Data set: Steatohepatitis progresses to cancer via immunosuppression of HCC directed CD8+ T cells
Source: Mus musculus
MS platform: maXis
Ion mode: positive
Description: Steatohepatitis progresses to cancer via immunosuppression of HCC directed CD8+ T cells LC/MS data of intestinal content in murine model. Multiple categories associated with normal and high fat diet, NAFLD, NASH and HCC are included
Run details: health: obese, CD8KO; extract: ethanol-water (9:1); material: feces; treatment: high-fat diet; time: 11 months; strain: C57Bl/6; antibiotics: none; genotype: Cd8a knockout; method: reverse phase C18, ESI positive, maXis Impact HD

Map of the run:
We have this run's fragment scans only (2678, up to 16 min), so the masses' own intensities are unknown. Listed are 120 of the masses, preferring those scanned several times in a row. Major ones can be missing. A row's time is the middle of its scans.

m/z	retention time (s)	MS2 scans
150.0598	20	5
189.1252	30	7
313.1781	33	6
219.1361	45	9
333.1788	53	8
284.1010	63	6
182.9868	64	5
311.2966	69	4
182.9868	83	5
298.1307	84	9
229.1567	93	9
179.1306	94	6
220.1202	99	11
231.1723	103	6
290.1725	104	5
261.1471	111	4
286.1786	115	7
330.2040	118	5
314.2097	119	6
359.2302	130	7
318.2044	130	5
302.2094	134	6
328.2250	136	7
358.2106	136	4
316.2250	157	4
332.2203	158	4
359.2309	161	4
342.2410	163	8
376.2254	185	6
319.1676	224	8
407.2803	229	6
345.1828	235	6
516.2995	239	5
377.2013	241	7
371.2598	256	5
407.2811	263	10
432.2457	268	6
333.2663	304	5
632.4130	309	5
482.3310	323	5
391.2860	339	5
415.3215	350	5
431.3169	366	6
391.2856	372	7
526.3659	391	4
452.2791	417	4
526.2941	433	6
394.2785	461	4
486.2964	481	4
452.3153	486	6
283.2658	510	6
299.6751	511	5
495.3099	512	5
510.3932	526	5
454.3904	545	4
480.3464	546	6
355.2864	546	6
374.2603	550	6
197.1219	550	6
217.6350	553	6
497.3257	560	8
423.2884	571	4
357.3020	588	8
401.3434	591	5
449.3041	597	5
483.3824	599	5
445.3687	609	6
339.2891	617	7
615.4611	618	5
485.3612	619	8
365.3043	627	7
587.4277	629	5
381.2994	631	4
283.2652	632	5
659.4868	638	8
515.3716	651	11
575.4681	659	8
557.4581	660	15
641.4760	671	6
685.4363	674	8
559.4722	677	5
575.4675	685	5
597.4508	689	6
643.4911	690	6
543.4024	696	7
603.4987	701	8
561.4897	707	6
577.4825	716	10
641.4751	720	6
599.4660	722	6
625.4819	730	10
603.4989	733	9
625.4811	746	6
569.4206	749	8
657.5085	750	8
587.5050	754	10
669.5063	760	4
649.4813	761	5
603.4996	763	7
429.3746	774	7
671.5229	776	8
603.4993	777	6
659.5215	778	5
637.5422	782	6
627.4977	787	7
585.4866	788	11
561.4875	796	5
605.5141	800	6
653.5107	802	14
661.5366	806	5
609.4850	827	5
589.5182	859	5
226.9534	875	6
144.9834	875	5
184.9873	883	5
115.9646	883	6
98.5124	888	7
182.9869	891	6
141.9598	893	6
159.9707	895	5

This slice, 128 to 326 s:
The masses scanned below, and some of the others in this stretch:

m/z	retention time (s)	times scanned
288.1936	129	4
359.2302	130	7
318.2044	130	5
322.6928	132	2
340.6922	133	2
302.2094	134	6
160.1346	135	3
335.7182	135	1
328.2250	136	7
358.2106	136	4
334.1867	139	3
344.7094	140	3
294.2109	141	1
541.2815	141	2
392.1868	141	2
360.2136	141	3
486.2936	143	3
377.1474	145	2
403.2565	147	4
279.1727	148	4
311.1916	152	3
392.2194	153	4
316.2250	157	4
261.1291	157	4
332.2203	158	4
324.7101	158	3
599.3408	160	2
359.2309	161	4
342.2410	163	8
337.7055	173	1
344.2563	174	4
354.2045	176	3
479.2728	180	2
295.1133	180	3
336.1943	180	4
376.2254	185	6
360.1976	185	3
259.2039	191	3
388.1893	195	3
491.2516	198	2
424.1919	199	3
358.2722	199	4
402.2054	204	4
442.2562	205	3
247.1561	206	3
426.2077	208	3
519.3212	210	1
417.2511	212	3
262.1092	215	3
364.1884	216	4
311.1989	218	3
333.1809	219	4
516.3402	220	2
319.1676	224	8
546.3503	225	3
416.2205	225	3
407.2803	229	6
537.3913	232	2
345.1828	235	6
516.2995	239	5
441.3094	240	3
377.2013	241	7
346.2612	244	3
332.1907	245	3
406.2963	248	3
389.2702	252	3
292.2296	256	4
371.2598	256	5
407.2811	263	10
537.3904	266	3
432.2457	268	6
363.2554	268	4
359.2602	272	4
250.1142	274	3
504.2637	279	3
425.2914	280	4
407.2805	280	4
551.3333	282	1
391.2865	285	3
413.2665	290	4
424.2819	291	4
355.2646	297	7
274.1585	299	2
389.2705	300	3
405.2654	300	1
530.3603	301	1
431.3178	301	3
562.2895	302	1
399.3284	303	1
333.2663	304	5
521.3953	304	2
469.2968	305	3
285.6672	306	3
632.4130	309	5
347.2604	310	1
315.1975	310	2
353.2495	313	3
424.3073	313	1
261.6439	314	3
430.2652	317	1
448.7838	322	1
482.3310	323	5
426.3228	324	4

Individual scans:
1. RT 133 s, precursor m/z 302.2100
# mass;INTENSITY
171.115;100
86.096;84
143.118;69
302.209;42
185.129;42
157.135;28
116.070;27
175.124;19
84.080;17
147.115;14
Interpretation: Best ion formula, uncertain: C14H28N3O4+. A better scan would help confirm this. Estimated probability 0.78.
Chance of each structure for C14H27N3O4 [M+H]+: 0.10 Gly-Leu-Ile, CCC(C)C(NC(=O)C(CC(C)C)NC(=O)CN)C(=O)O; 0.07 Gly-Ile-Ile, CCC(C)C(NC(=O)C(NC(=O)CN)C(C)CC)C(=O)O; 0.06 Gly-Ile-Leu, CCC(C)C(NC(=O)CN)C(=O)NC(CC(C)C)C(=O)O; 0.05 Gly-Leu-Leu, CC(C)CC(NC(=O)C(CC(C)C)NC(=O)CN)C(=O)O; 0.04 Ala-Val-Leu, CC(C)CC(NC(=O)C(NC(=O)C(C)N)C(C)C)C(=O)O; 0.68 none of these
Assigned peaks: 84.080 = C5H10N+; 86.096 = C5H12N+; 116.070 = C5H10NO2+; 143.118 = C7H15N2O+; 157.135 = C8H17N2O+; 171.115 = C8H15N2O2+; 175.124 = C11H15N2+; 185.129 = C9H17N2O2+; 302.209 = C14H28N3O4+ precursor

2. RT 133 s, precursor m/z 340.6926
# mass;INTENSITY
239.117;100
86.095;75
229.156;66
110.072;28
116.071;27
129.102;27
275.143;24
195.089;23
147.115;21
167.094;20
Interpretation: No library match. No confident formula. Small ions: 116.071 C5H10NO2+.

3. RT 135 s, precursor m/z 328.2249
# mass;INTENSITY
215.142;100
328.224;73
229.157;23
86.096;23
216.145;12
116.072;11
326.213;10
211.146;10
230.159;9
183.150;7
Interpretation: Ion C16H30N3O4+, likely [M+H]+ of C16H29N3O4; structure open. Estimated probability 0.95.
Chance of each structure for C16H29N3O4 [M+H]+: 0.24 CCC(C)C(NC(=O)C1CCCN1C(=O)C(N)C(C)C)C(=O)O; 0.17 Diprotin B, CC(C)CC(NC(=O)C1CCCN1C(=O)C(N)C(C)C)C(=O)O; 0.07 Ile-Pro-Val, CCC(C)C(N)C(=O)N1CCCC1C(=O)NC(C(=O)O)C(C)C; 0.52 none of these
Assigned peaks: 86.096 = C5H12N+; 116.072 = C5H10NO2+; 183.150 = C10H19N2O+; 211.146 = C11H19N2O2+; 215.142 = C10H19N2O3+; 229.157 = C11H21N2O3+ (C5H9NO lost); 328.224 = C16H30N3O4+ precursor

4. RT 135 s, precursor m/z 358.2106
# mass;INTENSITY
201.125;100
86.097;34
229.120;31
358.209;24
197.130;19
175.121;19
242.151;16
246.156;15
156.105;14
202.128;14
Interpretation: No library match. No confident formula. Small ions: 86.097 C5H12N+. Possible markers: 86.097 (leucine or isoleucine immonium).

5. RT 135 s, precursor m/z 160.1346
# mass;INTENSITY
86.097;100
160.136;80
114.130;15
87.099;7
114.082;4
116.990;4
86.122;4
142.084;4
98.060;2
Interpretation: Ion formula C8H18NO2+; adduct and structure open. A better scan would help confirm this. Estimated probability 0.92.
Assigned peaks: 86.097 = C5H12N+ (C3H6O2 lost); 160.136 = C8H18NO2+ precursor

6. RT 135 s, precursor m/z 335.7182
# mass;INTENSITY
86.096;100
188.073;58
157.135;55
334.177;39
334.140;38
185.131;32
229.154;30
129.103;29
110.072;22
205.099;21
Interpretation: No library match. No confident formula. Small ions: 86.096 C5H12N+. Possible markers: 86.096 (leucine or isoleucine immonium).

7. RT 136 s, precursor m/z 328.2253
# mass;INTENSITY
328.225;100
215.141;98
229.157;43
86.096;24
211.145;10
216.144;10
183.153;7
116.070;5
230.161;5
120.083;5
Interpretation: Ion C16H30N3O4+, likely [M+H]+ of C16H29N3O4; structure open. Estimated probability 0.98.
Chance of each structure for C16H29N3O4 [M+H]+: 0.24 CCC(C)C(NC(=O)C1CCCN1C(=O)C(N)C(C)C)C(=O)O; 0.17 Diprotin B, CC(C)CC(NC(=O)C1CCCN1C(=O)C(N)C(C)C)C(=O)O; 0.07 Ile-Pro-Val, CCC(C)C(N)C(=O)N1CCCC1C(=O)NC(C(=O)O)C(C)C; 0.52 none of these
Assigned peaks: 86.096 = C5H12N+; 116.070 = C5H10NO2+; 211.145 = C11H19N2O2+; 215.141 = C10H19N2O3+; 229.157 = C11H21N2O3+ (C5H9NO lost); 328.225 = C16H30N3O4+ precursor

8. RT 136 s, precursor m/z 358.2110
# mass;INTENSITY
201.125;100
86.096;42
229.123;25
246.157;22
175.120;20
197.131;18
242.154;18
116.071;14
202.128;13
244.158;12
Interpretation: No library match. No confident formula. Small ions: 116.071 C5H10NO2+, 86.096 C5H12N+. Possible markers: 86.096 (leucine or isoleucine immonium).

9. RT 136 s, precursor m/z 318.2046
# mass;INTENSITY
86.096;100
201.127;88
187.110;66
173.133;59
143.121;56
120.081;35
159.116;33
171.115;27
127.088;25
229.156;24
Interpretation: Ion C14H28N3O5+, likely [M+H]+ of C14H27N3O5; structure open. A better scan would help confirm this. Estimated probability 0.90.
Assigned peaks: 86.096 = C5H12N+; 120.081 = C8H10N+; 127.088 = C6H11N2O+; 171.115 = C8H15N2O2+; 173.133 = C13H17+; 187.110 = C8H15N2O3+; 229.156 = C11H21N2O3+ (C3H7NO2 lost)

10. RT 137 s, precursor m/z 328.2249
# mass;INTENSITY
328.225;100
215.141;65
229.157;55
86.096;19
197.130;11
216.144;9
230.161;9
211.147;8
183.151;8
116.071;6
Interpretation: Ion C16H30N3O4+, likely [M+H]+ of C16H29N3O4; structure open. Estimated probability 0.99.
Chance of each structure for C16H29N3O4 [M+H]+: 0.24 CCC(C)C(NC(=O)C1CCCN1C(=O)C(N)C(C)C)C(=O)O; 0.17 Diprotin B, CC(C)CC(NC(=O)C1CCCN1C(=O)C(N)C(C)C)C(=O)O; 0.07 Ile-Pro-Val, CCC(C)C(N)C(=O)N1CCCC1C(=O)NC(C(=O)O)C(C)C; 0.52 none of these
Assigned peaks: 86.096 = C5H12N+; 116.071 = C5H10NO2+; 183.151 = C10H19N2O+; 197.130 = C10H17N2O2+; 211.147 = C11H19N2O2+; 215.141 = C10H19N2O3+; 229.157 = C11H21N2O3+ (C5H9NO lost); 328.225 = C16H30N3O4+ precursor

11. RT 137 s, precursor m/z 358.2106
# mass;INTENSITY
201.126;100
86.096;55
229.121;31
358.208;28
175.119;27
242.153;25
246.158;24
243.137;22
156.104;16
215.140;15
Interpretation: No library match. No confident formula. Small ions: 156.104 C8H14NO2+, 86.096 C5H12N+. Possible markers: 86.096 (leucine or isoleucine immonium).

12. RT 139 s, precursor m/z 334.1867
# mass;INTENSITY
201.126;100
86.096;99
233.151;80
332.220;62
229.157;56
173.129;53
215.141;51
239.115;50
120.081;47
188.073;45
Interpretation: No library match. No confident formula. Small ions: 86.096 C5H12N+. Possible markers: 86.096 (leucine or isoleucine immonium).

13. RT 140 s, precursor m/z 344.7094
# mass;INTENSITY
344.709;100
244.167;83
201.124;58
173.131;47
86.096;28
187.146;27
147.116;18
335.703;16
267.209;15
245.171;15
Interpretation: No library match. No confident formula. Small ions: 86.096 C5H12N+. Possible markers: 86.096 (leucine or isoleucine immonium).

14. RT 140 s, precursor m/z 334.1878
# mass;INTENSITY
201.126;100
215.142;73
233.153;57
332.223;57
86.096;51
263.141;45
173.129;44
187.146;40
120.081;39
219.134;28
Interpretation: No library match. No confident formula. Small ions: 86.096 C5H12N+. Possible markers: 86.096 (leucine or isoleucine immonium).

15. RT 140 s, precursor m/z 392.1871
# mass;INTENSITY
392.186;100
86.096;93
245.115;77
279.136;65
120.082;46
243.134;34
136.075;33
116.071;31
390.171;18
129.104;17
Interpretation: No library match. No confident formula. Small ions: 129.104 C6H13N2O+, 120.082 C8H10N+, 116.071 C5H10NO2+, 86.096 C5H12N+. Possible markers: 120.082 (phenylalanine immonium), 86.096 (leucine or isoleucine immonium).

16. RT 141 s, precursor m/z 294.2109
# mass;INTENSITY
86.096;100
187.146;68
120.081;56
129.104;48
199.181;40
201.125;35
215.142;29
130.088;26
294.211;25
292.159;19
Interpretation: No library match. No confident formula. Small ions: 86.096 C5H12N+. Possible markers: 86.096 (leucine or isoleucine immonium).

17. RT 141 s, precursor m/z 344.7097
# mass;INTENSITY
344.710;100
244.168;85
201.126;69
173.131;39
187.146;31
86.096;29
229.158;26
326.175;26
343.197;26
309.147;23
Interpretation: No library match. No confident formula. Small ions: 86.096 C5H12N+. Possible markers: 86.096 (leucine or isoleucine immonium).

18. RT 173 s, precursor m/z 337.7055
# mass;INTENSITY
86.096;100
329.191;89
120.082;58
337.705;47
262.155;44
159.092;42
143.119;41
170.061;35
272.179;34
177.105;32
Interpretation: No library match. No confident formula. Small ions: 120.082 C8H10N+, 86.096 C5H12N+. Possible markers: 120.082 (phenylalanine immonium), 86.096 (leucine or isoleucine immonium).

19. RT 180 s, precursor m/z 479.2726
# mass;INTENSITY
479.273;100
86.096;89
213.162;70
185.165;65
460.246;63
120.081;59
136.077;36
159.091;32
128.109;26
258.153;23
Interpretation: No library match. No confident formula. Small ions: 86.096 C5H12N+. Possible markers: 86.096 (leucine or isoleucine immonium).

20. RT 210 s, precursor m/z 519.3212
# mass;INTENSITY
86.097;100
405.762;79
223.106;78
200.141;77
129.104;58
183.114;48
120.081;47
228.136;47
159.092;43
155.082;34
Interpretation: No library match. No confident formula. Small ions: 129.104 C6H13N2O+, 120.081 C8H10N+, 86.097 C5H12N+. Possible markers: 120.081 (phenylalanine immonium), 86.097 (leucine or isoleucine immonium).

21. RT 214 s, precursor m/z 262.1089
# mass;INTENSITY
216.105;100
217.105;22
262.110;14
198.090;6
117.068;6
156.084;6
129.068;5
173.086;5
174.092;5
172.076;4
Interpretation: Ion C14H16NO4+, likely [M+H]+ of C14H15NO4; structure open. Estimated probability 0.92.
Assigned peaks: 172.076 = C11H10NO+ (C3H6O3 lost); 174.092 = C11H12NO+ (C3H4O3 lost); 216.105 = C13H14NO2+ (CH2O2 lost); 262.110 = C14H16NO4+ precursor

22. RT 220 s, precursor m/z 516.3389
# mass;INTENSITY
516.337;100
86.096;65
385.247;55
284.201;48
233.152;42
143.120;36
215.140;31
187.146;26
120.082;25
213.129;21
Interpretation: Ion C24H46N5O7+, likely [M+H]+ of C24H45N5O7; structure open. Estimated probability 0.93.
Assigned peaks: 86.096 = C5H12N+; 120.082 = C8H10N+; 187.146 = C9H19N2O2+; 213.129 = C15H17O+; 215.140 = C10H19N2O3+; 233.152 = C10H21N2O4+; 284.201 = C14H26N3O3+; 516.337 = C24H46N5O7+ precursor

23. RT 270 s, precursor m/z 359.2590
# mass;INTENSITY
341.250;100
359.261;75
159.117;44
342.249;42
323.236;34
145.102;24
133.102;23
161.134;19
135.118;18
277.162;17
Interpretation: Ion formula C23H35O3+; adduct and structure open. Estimated probability 0.97.
Assigned peaks: 133.102 = C10H13+; 135.118 = C10H15+; 145.102 = C11H13+; 159.117 = C12H15+; 161.134 = C12H17+; 323.236 = C23H31O+ (2 H2O lost); 341.250 = C23H33O2+ (H2O lost); 359.261 = C23H35O3+ precursor

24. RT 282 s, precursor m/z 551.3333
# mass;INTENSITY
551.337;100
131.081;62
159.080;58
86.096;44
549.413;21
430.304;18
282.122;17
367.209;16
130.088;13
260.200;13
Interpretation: Best ion formula, uncertain: C26H51N2O8S+. This ion alone may not settle the call. Estimated probability 0.52.
Assigned peaks: 86.096 = C5H12N+; 130.088 = C6H12NO2+; 367.209 = C15H31N2O8+; 430.304 = C23H44NO4S+; 551.337 = C26H51N2O8S+ precursor

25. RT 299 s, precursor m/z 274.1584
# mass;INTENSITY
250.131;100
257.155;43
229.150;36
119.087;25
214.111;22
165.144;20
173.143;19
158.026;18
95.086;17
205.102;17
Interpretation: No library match. No confident formula. Small ions: 119.087 C9H11+, 95.086 C7H11+.

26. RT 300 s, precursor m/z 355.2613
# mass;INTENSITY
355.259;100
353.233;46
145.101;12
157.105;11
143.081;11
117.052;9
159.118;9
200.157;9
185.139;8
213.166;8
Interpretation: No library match. No confident formula. Small ions: 159.118 C12H15+.

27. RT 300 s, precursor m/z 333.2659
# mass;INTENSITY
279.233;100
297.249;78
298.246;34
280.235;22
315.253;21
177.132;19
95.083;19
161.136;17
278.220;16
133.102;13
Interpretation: Ion formula C18H37O5+; adduct and structure open. A better scan would help confirm this.

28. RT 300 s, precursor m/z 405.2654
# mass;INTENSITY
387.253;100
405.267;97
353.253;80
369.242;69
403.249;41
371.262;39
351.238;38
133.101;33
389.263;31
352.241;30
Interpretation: Best ion formula, uncertain: C24H37O5+.

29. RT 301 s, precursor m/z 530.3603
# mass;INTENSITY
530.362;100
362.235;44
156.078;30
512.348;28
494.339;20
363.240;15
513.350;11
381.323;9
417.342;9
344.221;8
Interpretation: Best ion formula, uncertain: C30H48N3O5+. Estimated probability 0.65.
Assigned peaks: 156.078 = C6H10N3O2+; 362.235 = C21H32NO4+; 417.342 = C27H45O3+; 494.339 = C30H44N3O3+ (2 H2O lost); 512.348 = C30H46N3O4+ (H2O lost); 530.362 = C30H48N3O5+ precursor

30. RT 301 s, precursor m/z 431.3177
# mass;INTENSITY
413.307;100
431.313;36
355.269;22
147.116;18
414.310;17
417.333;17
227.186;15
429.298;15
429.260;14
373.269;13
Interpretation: Best ion formula, uncertain: C27H43O4+.

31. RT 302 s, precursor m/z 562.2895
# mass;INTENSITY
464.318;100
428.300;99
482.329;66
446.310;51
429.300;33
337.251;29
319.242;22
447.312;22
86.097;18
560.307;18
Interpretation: Best ion formula, uncertain: C27H48NO7S2+. Estimated probability 0.51.
Assigned peaks: 86.097 = C5H12N+; 319.242 = C24H31+; 482.329 = C27H48NO4S+ (SO3 lost)

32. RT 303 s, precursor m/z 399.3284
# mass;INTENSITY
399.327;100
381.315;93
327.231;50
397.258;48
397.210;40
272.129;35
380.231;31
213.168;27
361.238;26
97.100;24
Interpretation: Best ion formula, uncertain: C27H43O2+. Much of the strong signal is not assigned to this ion.

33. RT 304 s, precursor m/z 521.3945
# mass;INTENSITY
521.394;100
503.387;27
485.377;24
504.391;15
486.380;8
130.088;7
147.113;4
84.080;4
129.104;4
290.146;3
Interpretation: Ion formula C30H53N2O5+; adduct and structure open. A better scan would help confirm this. Estimated probability 0.95.
Chance of each structure for C30H52N2O5 [M+H]+: 0.08 Lys-CDCA, CC(CCC(=O)NC(CCCCN)C(=O)O)C1CCC2C3C(O)CC4CC(O)CCC4(C)C3CCC12C; 0.06 CC(CCC(=O)NCCCCCC(=O)NO)C1CCC2C3C(O)CC4CC(O)CCC4(C)C3CCC12C; 0.03 CC(CCC(=O)NCCCCC(N)C(=O)O)C1CCC2C3C(O)CC4CC(O)CCC4(C)C3CCC12C (in silico); 0.83 none of these
Assigned peaks: 84.080 = C5H10N+; 129.104 = C6H13N2O+; 130.088 = C6H12NO2+; 147.113 = C6H15N2O2+; 485.377 = C30H49N2O3+ (2 H2O lost); 503.387 = C30H51N2O4+ (H2O lost); 521.394 = C30H53N2O5+ precursor

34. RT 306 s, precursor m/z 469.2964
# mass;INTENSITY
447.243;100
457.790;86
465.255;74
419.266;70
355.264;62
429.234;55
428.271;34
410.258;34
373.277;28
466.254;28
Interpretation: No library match. No confident formula.

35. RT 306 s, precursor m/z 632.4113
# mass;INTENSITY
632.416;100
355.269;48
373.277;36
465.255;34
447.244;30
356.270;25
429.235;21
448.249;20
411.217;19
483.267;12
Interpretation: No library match. No confident formula.

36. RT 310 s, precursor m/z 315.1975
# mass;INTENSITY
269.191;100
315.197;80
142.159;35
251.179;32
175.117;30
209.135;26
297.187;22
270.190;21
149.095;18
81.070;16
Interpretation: Ion formula C20H27O3+; adduct and structure open. Estimated probability 0.93.
Assigned peaks: 81.070 = C6H9+; 209.135 = C16H17+; 251.179 = C19H23+ (CH2O2 + H2O lost); 269.191 = C19H25O+ (CH2O2 lost); 297.187 = C20H25O2+ (H2O lost); 315.197 = C20H27O3+ precursor

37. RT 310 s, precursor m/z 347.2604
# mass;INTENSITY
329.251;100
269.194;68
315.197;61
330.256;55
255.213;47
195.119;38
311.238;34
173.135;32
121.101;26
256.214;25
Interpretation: Best ion formula, uncertain: C22H35O3+. Estimated probability 0.89.
Assigned peaks: 121.101 = C9H13+; 255.213 = C19H27+ (C3H8O3 lost); 269.194 = C19H25O+; 311.238 = C22H31O+ (2 H2O lost); 329.251 = C22H33O2+ (H2O lost)

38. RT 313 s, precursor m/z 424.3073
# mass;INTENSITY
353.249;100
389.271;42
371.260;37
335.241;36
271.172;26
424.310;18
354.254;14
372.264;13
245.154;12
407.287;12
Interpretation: Tentatively 7-Ketodeoxycholic acid, CC(CCC(=O)O)C1CCC2C3C(=O)CC4CC(O)CCC4(C)C3CC(O)C12C (C24H38O5, [M+NH4]+). Estimated probability 0.64.
Chance of each structure for C24H38O5 [M+NH4]+: 0.64 7-Ketodeoxycholic acid, CC(CCC(=O)O)C1CCC2C3C(=O)CC4CC(O)CCC4(C)C3CC(O)C12C; 0.36 none of these
Assigned peaks: 335.241 = C24H31O+; 353.249 = C24H33O2+; 371.260 = C24H35O3+ (2 H2O + NH3 lost); 389.271 = C24H37O4+ (H2O + NH3 lost); 424.310 = C24H42NO5+ precursor

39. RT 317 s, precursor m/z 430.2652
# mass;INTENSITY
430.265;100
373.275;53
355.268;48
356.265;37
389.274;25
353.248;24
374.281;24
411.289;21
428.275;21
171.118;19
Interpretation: Best ion formula, uncertain: C24H38NaO5+. What was isolated is the M+1 isotope of that ion. Estimated probability 0.70.

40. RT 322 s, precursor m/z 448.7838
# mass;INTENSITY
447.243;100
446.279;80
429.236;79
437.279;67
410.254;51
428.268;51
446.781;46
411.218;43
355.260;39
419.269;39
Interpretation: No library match. No confident formula.

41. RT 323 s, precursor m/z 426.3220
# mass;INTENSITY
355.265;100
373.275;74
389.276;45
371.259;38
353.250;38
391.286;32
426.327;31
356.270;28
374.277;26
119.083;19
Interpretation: [M+NH4]+ of C24H40O5; probably cholic acid, CC(CCC(=O)O)C1CCC2C3C(O)CC4CC(O)CCC4(C)C3CC(O)C12C or a near isomer. Estimated probability 0.75.
Chance of each structure for C24H40O5 [M+NH4]+: 0.14 cholic acid, CC(CCC(=O)O)C1CCC2C3C(O)CC4CC(O)CCC4(C)C3CC(O)C12C; 0.06 Muricholic acid, CC(CCC(=O)O)C1CCC2C3C(O)C(O)C4CC(O)CCC4(C)C3CCC12C; 0.04 1,3,12-Trihydroxycholan-24-oic acid, CC(CCC(=O)O)C1CCC2C3CCC4CC(O)CC(O)C4(C)C3CC(O)C12C; 0.76 none of these
Assigned peaks: 355.265 = C24H35O2+; 373.275 = C24H37O3+ (2 H2O + NH3 lost); 391.286 = C24H39O4+ (H2O + NH3 lost); 426.327 = C24H44NO5+ precursor

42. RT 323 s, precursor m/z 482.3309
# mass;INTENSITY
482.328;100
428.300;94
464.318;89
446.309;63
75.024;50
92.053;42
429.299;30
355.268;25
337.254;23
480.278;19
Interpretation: Tentatively CSCCNC(=O)CCC(C)C1CCC2C3C(O)CC4CC(O)CCC4(C)C3CC(O)C12C or a related isomer (C27H47NO4S, [M+H]+). A better scan would help confirm this. Estimated probability 0.51.
Chance of each structure for C27H47NO4S [M+H]+: 0.33 CSCCNC(=O)CCC(C)C1CCC2C3C(O)CC4CC(O)CCC4(C)C3CC(O)C12C; 0.10 CSCCNC(=O)CCC(C)C1CCC2C3C(O)C(O)C4CC(O)CCC4(C)C3CCC12C; 0.57 none of these
Assigned peaks: 92.053 = C3H10NS+; 337.254 = C24H33O+; 428.300 = C27H42NOS+ (3 H2O lost); 446.309 = C27H44NO2S+ (2 H2O lost); 464.318 = C27H46NO3S+ (H2O lost); 482.328 = C27H48NO4S+ precursor

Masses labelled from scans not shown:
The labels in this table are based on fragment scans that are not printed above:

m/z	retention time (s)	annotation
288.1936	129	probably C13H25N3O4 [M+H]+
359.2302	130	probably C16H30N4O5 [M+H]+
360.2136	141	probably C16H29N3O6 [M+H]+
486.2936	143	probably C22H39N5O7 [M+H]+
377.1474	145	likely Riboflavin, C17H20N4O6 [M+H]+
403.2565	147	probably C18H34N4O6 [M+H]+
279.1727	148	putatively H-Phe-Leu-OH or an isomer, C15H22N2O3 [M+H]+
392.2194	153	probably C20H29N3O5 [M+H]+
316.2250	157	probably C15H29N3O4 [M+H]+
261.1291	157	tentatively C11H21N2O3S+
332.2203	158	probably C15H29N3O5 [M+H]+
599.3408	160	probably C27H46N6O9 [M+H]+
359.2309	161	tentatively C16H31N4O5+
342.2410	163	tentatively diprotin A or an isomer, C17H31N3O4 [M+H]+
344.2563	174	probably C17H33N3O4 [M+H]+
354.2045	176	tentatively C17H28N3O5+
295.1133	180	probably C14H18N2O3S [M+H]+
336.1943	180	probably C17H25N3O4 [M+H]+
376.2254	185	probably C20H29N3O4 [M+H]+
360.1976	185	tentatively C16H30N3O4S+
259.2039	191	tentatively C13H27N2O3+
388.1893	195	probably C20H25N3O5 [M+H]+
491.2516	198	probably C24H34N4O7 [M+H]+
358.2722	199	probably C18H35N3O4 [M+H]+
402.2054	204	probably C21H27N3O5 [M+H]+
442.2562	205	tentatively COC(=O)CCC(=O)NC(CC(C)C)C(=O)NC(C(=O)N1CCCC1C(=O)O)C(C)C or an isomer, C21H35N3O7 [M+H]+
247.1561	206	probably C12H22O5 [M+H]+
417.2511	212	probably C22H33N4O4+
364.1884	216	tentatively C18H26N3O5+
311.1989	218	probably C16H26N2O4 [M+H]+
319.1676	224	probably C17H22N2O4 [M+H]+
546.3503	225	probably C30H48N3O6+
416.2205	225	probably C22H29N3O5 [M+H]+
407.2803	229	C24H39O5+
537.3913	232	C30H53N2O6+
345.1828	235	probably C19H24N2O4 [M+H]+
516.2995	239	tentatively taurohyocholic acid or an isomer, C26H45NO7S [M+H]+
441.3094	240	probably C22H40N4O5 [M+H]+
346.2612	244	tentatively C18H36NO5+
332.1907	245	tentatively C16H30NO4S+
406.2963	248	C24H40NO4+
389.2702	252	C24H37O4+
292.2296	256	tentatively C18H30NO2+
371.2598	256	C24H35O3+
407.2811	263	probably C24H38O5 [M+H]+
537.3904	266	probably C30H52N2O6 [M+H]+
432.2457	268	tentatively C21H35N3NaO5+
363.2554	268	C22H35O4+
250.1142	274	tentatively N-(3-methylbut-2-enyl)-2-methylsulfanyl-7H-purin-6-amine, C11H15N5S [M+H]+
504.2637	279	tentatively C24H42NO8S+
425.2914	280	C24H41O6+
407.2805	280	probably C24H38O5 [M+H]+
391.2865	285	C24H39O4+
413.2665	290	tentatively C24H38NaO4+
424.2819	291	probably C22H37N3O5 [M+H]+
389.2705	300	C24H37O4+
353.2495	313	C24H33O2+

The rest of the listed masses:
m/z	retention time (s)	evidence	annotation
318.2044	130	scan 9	probably C14H27N3O5 [M+H]+
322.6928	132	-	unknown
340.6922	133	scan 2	unknown
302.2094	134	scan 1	tentatively C14H28N3O4+
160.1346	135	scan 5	probably C8H18NO2+
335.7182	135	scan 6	unknown
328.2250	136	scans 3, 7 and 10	probably C16H29N3O4 [M+H]+
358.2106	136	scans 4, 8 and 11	unknown
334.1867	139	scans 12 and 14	unknown
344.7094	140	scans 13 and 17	unknown
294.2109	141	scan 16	unknown
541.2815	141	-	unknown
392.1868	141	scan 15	unknown
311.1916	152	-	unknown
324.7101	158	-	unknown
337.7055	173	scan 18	unknown
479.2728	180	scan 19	unknown
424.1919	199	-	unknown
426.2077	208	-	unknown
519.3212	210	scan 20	unknown
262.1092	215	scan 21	probably C14H15NO4 [M+H]+
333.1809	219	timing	probably [M+Na]+ of the molecule that gives 311.1989 (C16H26N2O4)
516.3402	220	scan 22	probably C24H45N5O7 [M+H]+
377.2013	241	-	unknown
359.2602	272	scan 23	C23H35O3+
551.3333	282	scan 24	tentatively C26H51N2O8S+
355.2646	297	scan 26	unknown
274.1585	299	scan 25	unknown
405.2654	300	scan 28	tentatively C24H37O5+
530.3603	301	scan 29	tentatively C30H48N3O5+
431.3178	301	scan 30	tentatively C27H43O4+
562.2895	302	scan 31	tentatively C27H48NO7S2+
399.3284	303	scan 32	tentatively C27H43O2+ (the spectrum may be mixed)
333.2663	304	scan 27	probably C18H37O5+
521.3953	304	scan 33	probably C30H53N2O5+
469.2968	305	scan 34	unknown
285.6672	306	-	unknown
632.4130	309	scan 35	unknown
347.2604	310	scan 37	tentatively C22H35O3+
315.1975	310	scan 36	C20H27O3+
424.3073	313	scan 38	tentatively 7-Ketodeoxycholic acid, C24H38O5 [M+NH4]+
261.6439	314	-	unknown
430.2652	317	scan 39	perhaps an isotope peak of C24H38NaO5+
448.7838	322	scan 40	unknown
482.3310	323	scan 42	tentatively CSCCNC(=O)CCC(C)C1CCC2C3C(O)CC4CC(O)CCC4(C)C3CC(O)C12C or an isomer, C27H47NO4S [M+H]+
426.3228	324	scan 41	likely cholic acid or an isomer, C24H40O5 [M+NH4]+

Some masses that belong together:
- At 218 s, 2 masses probably come from one molecule, C16H26N2O4: 311.1989 [M+H]+ and 333.1809 [M+Na]+.